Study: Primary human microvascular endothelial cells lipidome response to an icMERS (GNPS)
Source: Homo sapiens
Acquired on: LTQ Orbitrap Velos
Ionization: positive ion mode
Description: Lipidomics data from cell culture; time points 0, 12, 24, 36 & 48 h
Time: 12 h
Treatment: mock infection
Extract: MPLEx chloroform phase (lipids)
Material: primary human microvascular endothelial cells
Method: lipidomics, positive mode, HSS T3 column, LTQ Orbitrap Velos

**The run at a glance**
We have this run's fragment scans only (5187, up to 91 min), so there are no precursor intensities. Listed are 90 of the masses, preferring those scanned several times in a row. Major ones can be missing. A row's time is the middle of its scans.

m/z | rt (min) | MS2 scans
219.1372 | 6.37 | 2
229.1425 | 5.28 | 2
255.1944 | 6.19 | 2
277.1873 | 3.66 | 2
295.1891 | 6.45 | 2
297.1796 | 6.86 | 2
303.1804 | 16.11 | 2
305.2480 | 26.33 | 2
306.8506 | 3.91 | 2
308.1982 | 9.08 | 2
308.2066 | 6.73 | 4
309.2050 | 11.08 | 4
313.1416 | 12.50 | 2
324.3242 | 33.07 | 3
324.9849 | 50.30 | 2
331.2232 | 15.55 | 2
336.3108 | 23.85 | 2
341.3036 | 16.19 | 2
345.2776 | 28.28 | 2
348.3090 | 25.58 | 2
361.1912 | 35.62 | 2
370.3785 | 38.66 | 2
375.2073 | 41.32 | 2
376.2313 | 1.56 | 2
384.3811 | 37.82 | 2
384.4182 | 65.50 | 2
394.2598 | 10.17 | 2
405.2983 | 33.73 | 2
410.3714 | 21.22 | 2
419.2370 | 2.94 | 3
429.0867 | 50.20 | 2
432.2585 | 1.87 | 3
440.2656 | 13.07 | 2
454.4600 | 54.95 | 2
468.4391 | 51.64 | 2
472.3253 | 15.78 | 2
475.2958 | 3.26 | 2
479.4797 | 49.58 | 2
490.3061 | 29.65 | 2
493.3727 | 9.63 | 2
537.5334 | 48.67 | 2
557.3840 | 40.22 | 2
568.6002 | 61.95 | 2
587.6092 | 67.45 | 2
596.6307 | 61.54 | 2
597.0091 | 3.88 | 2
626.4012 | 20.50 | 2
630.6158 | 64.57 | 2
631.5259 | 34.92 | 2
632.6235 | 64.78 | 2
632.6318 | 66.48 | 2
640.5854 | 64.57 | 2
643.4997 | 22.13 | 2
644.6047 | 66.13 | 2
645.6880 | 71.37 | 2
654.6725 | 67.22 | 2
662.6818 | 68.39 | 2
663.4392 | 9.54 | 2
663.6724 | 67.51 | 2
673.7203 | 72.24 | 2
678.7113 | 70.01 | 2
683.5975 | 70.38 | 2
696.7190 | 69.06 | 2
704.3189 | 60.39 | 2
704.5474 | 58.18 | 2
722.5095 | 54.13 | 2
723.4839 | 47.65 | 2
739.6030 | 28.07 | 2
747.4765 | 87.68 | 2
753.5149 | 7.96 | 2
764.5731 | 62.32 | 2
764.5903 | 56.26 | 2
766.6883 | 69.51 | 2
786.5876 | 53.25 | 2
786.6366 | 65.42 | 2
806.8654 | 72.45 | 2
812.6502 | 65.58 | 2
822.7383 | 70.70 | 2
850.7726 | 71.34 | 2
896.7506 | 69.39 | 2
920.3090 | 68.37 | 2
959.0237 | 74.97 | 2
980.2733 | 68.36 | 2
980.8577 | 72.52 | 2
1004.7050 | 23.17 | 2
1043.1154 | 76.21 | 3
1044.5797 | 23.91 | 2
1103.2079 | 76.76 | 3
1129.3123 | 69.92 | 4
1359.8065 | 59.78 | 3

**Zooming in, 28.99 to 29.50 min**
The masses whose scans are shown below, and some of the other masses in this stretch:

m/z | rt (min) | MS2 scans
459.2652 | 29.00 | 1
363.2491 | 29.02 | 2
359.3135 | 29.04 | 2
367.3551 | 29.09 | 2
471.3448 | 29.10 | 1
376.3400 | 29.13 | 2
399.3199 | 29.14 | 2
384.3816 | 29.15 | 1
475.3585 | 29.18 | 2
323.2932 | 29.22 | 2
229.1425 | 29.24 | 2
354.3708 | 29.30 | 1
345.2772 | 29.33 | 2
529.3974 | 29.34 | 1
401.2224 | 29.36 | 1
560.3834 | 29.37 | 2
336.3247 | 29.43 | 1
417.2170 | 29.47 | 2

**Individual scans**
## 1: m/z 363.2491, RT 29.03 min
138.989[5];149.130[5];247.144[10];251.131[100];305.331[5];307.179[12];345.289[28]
Ion formula C20H36NaO4+; adduct and structure open. This scan alone may not settle the call.

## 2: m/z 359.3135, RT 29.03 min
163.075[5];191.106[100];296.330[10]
Tentative composition C21H43O4+. This scan alone may not settle the call.

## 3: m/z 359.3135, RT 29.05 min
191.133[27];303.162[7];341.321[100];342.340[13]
Tentative composition C21H43O4+. This scan alone may not settle the call. Much of the strong signal is not assigned to this ion.

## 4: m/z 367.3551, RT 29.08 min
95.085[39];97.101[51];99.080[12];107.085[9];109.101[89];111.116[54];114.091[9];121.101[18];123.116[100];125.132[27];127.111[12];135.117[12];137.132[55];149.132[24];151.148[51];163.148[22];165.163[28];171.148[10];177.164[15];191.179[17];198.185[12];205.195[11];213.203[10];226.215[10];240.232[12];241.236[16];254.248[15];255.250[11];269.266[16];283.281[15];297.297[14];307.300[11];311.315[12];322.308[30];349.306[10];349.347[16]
C24H47O2+; most likely C24H46O2 as [M+H]+. No structure assigned.
Peak assignments: 95.085: C7H11+ | 97.101: C7H13+ | 99.080: C6H11O+ | 107.085: C8H11+ | 109.101: C8H13+ | 111.116: C8H15+ | 121.101: C9H13+ | 123.116: C9H15+ | 125.132: C9H17+ | 127.111: C8H15O+ | 135.117: C10H15+ | 137.132: C10H17+ | 149.132: C11H17+ | 151.148: C11H19+ | 163.148: C12H19+ | 165.163: C12H21+ | 177.164: C13H21+ | 191.179: C14H23+ | 307.300: C21H39O+ | 349.347: C24H45O+

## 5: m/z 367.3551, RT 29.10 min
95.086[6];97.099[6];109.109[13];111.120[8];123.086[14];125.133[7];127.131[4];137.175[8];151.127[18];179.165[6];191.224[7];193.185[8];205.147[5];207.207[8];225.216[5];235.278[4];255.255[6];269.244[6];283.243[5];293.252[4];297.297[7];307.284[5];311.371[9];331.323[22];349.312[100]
Tentative composition C24H47O2+. Much of the strong signal is not assigned to this ion.

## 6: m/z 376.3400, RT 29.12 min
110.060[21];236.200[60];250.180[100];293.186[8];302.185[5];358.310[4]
Tentative composition C21H46NO4+. Another ion of the same compound would help confirm this.

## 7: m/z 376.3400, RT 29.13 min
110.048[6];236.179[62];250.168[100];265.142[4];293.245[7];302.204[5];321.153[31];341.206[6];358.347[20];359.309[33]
Tentative composition C21H46NO4+.

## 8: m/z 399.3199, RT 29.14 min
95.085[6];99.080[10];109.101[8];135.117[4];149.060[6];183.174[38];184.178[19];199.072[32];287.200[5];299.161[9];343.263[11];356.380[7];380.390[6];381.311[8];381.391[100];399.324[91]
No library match. No formula scored well. Small ions: 109.101 C8H13+, 95.085 C7H11+.

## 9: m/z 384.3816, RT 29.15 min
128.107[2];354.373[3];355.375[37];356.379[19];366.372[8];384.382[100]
Tentative composition C24H50NO2+.

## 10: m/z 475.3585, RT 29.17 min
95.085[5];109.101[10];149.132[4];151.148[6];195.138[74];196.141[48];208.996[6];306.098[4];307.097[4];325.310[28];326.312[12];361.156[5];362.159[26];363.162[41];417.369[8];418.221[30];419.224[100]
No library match. No formula scored well. Small ions: 151.148 C11H19+, 109.101 C8H13+.

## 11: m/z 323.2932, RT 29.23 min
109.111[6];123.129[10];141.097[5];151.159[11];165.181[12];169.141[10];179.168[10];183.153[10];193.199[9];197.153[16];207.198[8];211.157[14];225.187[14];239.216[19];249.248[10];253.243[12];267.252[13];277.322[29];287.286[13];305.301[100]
Ion formula C21H39O2+; adduct and structure open. This scan alone may not settle the call. Much of the strong signal is not assigned to this ion.

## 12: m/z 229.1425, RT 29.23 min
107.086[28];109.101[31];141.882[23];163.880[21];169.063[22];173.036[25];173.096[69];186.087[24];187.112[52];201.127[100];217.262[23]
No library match. No formula scored well. Small ions: 109.101 C8H13+, 107.086 C8H11+.

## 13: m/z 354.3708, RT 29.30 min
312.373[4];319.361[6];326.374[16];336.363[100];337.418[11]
Tentative composition C23H48NO+.
Peak assignments: 336.363: C23H46N+

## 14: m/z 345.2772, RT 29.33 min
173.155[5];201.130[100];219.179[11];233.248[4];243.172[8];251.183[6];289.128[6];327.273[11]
Ion formula C23H37O2+; adduct and structure open. This scan alone may not settle the call. Much of the strong signal is not assigned to this ion.

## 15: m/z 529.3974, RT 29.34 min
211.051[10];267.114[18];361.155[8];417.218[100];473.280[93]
Tentative composition C32H53N2O4+. Another ion of the same compound would help confirm this. Much of the strong signal is not assigned to this ion.

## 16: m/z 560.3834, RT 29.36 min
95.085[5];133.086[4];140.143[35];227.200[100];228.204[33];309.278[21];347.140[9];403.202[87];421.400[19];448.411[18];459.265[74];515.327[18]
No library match. No formula scored well. Neutral losses: C2H7N to 515.327. Small ions: 140.143 C9H18N+.

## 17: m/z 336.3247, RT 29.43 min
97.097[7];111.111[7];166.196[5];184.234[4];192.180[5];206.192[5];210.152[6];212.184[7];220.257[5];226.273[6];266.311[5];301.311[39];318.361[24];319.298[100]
Tentative composition C22H42NO+.
Peak assignments: 319.298: C22H39O+

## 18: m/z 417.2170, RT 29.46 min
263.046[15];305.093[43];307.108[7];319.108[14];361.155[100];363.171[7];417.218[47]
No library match. Ranked ion formulas (unconfirmed): C24H34O4P+, score 0.45. Neutral losses: C4H8 to 361.155.

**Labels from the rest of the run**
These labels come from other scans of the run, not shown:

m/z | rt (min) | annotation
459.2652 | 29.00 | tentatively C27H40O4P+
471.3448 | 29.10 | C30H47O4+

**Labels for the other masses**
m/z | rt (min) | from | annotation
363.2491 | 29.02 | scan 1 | probably C20H36NaO4+
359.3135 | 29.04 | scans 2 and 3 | tentatively C21H43O4+
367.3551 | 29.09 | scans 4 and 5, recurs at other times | probably C24H46O2 [M+H]+ (perhaps background, or a peak's tail)
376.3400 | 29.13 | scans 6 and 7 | tentatively C21H46NO4+
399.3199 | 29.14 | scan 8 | unknown
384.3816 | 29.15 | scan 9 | tentatively C24H50NO2+
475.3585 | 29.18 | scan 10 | unknown
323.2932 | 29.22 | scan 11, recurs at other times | probably C21H39O2+ (the spectrum may be mixed) (perhaps background, or a peak's tail)
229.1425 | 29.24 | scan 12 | unknown
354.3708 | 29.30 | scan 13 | tentatively C23H48NO+
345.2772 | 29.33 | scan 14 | probably C23H37O2+ (the spectrum may be mixed)
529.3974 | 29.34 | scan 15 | tentatively C32H53N2O4+ (the spectrum may be mixed)
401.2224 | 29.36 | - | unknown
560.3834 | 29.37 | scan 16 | unknown
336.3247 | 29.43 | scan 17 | tentatively C22H42NO+
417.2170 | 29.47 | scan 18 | unknown